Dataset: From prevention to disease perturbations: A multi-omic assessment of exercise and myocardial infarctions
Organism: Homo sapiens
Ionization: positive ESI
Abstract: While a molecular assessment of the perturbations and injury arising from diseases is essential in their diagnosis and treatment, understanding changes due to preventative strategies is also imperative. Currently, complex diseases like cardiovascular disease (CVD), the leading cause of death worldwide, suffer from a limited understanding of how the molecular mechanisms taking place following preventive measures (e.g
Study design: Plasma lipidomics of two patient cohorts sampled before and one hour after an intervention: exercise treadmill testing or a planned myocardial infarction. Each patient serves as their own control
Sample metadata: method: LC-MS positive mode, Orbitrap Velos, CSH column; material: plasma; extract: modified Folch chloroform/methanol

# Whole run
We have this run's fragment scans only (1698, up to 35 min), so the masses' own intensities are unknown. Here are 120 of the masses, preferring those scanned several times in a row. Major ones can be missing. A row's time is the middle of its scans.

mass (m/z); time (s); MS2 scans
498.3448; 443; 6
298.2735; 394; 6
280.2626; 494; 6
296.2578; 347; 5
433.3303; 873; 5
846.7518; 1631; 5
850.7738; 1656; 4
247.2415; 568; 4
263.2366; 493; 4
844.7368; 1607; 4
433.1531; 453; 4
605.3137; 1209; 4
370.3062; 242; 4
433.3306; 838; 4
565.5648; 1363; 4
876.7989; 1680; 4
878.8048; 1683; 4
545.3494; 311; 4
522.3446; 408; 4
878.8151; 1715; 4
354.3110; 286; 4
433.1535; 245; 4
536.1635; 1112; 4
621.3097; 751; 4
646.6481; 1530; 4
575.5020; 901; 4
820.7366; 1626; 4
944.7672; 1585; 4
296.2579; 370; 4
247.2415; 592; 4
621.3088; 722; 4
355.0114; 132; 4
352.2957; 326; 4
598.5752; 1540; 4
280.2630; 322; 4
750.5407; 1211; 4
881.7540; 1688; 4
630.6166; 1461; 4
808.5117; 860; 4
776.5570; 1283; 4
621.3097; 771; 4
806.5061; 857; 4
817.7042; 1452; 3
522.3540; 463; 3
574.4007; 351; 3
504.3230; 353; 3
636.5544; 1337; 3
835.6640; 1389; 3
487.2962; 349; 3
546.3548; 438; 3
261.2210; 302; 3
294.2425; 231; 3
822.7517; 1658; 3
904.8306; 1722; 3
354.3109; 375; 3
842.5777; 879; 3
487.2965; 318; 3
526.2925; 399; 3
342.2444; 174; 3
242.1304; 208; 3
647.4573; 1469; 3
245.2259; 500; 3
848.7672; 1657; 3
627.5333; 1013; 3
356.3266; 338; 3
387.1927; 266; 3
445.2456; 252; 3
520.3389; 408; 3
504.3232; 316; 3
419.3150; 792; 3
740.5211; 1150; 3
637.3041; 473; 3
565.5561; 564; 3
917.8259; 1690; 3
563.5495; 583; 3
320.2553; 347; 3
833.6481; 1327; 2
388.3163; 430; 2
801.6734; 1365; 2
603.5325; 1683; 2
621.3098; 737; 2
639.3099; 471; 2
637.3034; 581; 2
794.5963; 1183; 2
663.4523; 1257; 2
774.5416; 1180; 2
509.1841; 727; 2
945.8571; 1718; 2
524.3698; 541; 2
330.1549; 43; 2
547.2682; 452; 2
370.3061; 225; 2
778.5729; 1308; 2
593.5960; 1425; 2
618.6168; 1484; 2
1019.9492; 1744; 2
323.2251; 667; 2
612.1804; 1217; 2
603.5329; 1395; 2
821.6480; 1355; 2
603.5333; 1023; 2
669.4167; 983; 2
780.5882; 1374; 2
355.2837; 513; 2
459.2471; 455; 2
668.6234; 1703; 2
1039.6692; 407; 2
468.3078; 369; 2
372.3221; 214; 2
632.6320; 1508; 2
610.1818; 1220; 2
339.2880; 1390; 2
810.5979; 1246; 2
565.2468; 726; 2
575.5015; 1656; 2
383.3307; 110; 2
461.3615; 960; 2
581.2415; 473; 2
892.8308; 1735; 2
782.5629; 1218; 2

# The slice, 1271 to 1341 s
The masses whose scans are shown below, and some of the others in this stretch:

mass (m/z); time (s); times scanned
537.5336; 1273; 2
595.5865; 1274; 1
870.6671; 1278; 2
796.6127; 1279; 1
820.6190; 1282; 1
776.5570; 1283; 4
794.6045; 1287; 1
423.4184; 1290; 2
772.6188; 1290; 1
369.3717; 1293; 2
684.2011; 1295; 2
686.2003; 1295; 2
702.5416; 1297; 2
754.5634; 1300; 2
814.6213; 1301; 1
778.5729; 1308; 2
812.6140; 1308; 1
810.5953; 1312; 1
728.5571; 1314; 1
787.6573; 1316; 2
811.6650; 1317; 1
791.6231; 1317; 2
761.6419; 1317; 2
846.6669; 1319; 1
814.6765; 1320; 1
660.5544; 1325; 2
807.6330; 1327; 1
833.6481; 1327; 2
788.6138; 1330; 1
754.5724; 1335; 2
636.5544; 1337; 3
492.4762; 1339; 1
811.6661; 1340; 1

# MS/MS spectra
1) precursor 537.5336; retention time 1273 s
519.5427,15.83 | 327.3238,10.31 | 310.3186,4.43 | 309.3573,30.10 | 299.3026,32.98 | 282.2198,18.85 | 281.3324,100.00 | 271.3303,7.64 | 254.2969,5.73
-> Tentative composition C34H69N2O2+. A better scan would help confirm this. Much of the strong signal is not assigned to this ion.

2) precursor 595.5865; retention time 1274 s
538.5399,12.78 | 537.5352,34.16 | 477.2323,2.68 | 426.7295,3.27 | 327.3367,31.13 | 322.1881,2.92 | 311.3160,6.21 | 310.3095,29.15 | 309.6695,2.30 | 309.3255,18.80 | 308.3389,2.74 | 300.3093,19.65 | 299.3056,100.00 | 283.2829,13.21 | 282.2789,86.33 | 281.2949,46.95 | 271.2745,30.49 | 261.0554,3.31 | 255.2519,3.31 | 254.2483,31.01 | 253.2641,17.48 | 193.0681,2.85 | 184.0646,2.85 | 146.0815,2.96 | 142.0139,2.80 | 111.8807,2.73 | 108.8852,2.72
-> Candidate ion formulas, none certain: C36H75N4O2+, score 0.19.

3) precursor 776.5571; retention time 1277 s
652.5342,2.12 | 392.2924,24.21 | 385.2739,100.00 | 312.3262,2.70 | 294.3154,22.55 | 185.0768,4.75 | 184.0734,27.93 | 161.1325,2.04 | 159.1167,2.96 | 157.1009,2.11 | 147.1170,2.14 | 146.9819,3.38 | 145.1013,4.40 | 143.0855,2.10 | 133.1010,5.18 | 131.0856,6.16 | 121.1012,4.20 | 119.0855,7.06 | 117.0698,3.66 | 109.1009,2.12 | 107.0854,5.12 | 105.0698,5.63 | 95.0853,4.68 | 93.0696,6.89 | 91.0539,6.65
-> Composition C45H79NO7P+; not identified further.
Peaks:
  m/z 91.0539 C7H7+
  m/z 93.0696 C7H9+
  m/z 95.0853 C7H11+
  m/z 105.0698 C8H9+
  m/z 107.0854 C8H11+
  m/z 119.0855 C9H11+
  m/z 121.1012 C9H13+
  m/z 131.0856 C10H11+
  m/z 133.1010 C10H13+
  m/z 145.1013 C11H13+
  m/z 184.0734 C5H15NO4P+
  m/z 294.3154 C20H40N+
  m/z 385.2739 C25H37O3+
  m/z 392.2924 C20H43NO4P+

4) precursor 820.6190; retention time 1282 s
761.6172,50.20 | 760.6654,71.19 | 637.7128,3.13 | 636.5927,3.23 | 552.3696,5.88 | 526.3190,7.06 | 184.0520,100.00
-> Tentative composition C48H87NO7P+.

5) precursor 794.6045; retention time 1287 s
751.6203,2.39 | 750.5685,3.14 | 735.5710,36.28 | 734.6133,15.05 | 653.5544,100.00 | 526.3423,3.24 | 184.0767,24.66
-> Tentative composition C46H85NO7P+.

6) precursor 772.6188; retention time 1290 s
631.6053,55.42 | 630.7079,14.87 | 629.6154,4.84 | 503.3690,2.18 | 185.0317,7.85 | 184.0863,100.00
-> Composition C44H87NO7P+; not identified further.

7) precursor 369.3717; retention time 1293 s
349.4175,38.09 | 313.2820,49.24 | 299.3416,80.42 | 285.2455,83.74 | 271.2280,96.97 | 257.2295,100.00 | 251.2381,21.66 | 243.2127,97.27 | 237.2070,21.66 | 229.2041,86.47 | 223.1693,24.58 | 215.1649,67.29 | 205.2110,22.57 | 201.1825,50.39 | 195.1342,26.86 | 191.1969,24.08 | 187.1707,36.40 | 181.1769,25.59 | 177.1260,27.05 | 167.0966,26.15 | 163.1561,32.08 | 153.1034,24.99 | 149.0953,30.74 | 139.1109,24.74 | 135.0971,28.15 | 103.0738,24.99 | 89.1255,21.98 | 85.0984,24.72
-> Tentative composition C24H49O2+. Much of the strong signal is not assigned to this ion.

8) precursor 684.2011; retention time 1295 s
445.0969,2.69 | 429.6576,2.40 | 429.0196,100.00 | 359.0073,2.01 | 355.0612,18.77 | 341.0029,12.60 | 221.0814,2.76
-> Reads as siloxane background ion. A better scan would help confirm this.

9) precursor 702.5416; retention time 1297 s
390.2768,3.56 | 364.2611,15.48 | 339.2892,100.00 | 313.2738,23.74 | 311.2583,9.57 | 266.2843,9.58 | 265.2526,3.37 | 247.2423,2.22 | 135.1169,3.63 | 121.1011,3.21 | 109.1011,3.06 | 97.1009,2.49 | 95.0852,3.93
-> Ion C39H77NO7P+, likely [M+H]+ of C39H76NO7P; structure open.
Peaks:
  m/z 266.2843 C18H36N+
  m/z 311.2583 C19H35O3+
  m/z 313.2738 C19H37O3+
  m/z 339.2892 C21H39O3+
  m/z 364.2611 C18H39NO4P+

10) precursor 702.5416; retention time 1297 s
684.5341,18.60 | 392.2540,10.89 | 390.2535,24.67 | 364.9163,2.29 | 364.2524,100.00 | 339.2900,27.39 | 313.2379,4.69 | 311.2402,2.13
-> Composition C39H77NO7P+; not identified further. Likely class: Glycerophospholipids.
Peaks:
  m/z 313.2379 C18H33O4+
  m/z 339.2900 C21H39O3+
  m/z 684.5341 C39H75NO6P+ loss of H2O

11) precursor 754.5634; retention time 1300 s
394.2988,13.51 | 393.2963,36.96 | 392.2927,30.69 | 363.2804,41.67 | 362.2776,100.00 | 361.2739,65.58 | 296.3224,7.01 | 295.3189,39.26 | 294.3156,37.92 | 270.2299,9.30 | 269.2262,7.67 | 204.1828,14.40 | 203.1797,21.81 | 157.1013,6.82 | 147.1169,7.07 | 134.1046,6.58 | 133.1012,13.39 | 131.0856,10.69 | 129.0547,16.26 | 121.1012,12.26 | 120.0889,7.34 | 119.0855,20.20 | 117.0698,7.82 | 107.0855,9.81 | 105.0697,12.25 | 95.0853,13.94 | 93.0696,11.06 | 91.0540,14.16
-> Small ions: 157.1013 C12H13+, 147.1169 C11H15+, 133.1012 C10H13+, 131.0856 C10H11+, 129.0547 C6H9O3+, 121.1012 C9H13+, 119.0855 C9H11+, 117.0698 C9H9+, 107.0855 C8H11+, 105.0697 C8H9+, 95.0853 C7H11+, 93.0696 C7H9+, 91.0540 C7H7+.

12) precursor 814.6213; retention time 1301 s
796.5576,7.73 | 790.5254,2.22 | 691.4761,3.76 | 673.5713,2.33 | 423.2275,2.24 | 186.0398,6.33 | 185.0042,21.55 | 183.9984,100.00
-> Tentative composition C46H87NO8P+. What was isolated is the M+2 isotope of that ion.

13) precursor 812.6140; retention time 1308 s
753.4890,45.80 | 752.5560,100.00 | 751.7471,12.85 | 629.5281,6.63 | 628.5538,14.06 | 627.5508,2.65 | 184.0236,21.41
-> Ion C46H87NO8P+, likely [M+H]+ of C46H86NO8P; structure open. A better scan would help confirm this.
Peaks:
  m/z 184.0236 C7H6NO5+
  m/z 752.5560 C43H79NO7P+ loss of C3H8O

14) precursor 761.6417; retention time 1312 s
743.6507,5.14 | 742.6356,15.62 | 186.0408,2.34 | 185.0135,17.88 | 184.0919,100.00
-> Tentative composition C43H88N2O6P+. What was isolated is the M+2 isotope of that ion.

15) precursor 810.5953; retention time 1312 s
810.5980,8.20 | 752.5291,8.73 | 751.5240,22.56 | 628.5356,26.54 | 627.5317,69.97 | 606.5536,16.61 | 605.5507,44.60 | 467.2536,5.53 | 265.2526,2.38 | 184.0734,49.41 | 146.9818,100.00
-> Composition C44H86NNaO8P+; not identified further. A better scan would help confirm this.
Peaks:
  m/z 146.9818 C2H5NaO4P+
  m/z 467.2536 C23H41NaO6P+
  m/z 605.5507 C39H73O4+
  m/z 627.5317 C39H72NaO4+ loss of C5H14NO4P
  m/z 751.5240 C41H77NaO8P+ loss of C3H9N
  m/z 810.5980 C44H86NNaO8P+ (precursor)

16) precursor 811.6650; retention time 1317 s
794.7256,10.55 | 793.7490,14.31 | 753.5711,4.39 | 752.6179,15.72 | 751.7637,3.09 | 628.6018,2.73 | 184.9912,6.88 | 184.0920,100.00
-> Tentative composition C47H92N2O6P+. A better scan would help confirm this. Much of the strong signal is not assigned to this ion.

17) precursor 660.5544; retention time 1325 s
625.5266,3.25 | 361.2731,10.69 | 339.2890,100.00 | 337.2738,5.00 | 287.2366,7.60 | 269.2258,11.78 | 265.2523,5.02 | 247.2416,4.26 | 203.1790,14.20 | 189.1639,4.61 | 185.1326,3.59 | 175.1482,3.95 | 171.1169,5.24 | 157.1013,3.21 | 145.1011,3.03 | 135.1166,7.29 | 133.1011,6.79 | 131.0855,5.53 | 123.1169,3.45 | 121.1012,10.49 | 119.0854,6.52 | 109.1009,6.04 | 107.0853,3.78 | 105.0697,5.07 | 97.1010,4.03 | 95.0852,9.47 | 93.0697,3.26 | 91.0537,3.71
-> Tentative composition C41H74NO5+.
Peaks:
  m/z 95.0852 C7H11+
  m/z 97.1010 C7H13+
  m/z 105.0697 C8H9+
  m/z 109.1009 C8H13+
  m/z 119.0854 C9H11+
  m/z 121.1012 C9H13+
  m/z 131.0855 C10H11+
  m/z 133.1011 C10H13+
  m/z 135.1166 C10H15+
  m/z 171.1169 C13H15+
  m/z 189.1639 C14H21+
  m/z 203.1790 C15H23+
  m/z 247.2416 C18H31+
  m/z 265.2523 C18H33O+
  m/z 269.2258 C20H29+
  m/z 287.2366 C20H31O+
  m/z 337.2738 C21H37O3+
  m/z 339.2890 C21H39O3+
  m/z 361.2731 C23H37O3+

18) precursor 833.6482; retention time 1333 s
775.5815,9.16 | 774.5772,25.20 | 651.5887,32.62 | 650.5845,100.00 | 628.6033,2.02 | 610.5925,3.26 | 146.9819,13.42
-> Ion C47H91N2NaO6P+, likely [M+Na]+ of C47H91N2O6P; structure open.
Peaks:
  m/z 146.9819 C2H5NaO4P+
  m/z 774.5772 C44H82NNaO6P+ loss of C3H9N

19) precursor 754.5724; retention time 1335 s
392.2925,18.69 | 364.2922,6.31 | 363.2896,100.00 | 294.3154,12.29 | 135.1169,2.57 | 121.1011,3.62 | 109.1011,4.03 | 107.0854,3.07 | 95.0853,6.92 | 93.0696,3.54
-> Composition C43H81NO7P+; not identified further.
Peaks:
  m/z 95.0853 C7H11+
  m/z 109.1011 C8H13+
  m/z 294.3154 C20H40N+
  m/z 363.2896 C23H39O3+
  m/z 392.2925 C20H43NO4P+

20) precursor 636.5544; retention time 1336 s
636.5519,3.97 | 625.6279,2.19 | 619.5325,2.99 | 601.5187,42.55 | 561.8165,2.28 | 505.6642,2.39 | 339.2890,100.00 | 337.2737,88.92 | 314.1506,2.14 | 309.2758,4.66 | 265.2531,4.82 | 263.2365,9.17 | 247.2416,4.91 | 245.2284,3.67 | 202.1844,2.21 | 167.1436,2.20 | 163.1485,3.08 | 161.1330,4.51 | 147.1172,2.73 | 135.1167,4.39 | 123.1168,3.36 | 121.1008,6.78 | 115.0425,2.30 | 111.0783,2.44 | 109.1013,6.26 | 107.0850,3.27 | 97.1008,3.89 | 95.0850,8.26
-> The fragments point to diacylglycerol: DG 18:1_18:2, C39H70O5, [M+NH4]+.
Peaks:
  m/z 95.0850 C7H11+
  m/z 109.1013 C8H13+
  m/z 121.1008 C9H13+
  m/z 135.1167 C10H15+
  m/z 161.1330 C12H17+
  m/z 247.2416 C18H31+
  m/z 263.2365 C18H31O+
  m/z 265.2531 C18H33O+
  m/z 337.2737 C21H37O3+
  m/z 339.2890 C21H39O3+
  m/z 601.5187 C39H69O4+ loss of H2O + NH3
  m/z 636.5519 C39H74NO5+ (precursor)

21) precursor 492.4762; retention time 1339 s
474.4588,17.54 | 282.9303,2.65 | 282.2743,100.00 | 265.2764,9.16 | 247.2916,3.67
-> Tentative composition C32H62NO2+. Much of the strong signal is not assigned to this ion.

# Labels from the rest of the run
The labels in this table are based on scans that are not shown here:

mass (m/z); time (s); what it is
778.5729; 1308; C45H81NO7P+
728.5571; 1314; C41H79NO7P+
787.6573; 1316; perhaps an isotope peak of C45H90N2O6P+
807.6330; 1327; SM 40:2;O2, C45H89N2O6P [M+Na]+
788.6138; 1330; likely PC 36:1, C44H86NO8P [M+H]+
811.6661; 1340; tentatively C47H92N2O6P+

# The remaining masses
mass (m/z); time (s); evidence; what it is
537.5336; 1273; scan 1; tentatively C34H69N2O2+ (the spectrum may be mixed)
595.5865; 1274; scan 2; unassigned
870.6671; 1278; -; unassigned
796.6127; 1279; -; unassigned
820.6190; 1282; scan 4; tentatively C48H87NO7P+
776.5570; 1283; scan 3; C45H79NO7P+
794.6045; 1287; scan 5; tentatively C46H85NO7P+
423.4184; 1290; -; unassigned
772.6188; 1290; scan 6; C44H87NO7P+
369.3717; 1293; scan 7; tentatively C24H49O2+ (the spectrum may be mixed)
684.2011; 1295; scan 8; probably a siloxane background ion
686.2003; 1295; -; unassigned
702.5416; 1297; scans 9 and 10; probably C39H76NO7P [M+H]+
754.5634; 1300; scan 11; unassigned
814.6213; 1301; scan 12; perhaps an isotope peak of C46H87NO8P+
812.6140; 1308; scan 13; probably C46H86NO8P [M+H]+
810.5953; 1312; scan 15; probably C44H86NNaO8P+
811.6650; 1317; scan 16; tentatively C47H92N2O6P+ (the spectrum may be mixed)
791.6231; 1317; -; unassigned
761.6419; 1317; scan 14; perhaps an isotope peak of C43H88N2O6P+
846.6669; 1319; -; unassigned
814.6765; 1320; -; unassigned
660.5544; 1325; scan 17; tentatively C41H74NO5+
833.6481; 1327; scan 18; probably C47H91N2O6P [M+Na]+
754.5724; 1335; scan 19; C43H81NO7P+
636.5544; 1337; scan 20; DG 18:1_18:2, C39H70O5 [M+NH4]+
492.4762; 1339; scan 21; tentatively C32H62NO2+ (the spectrum may be mixed)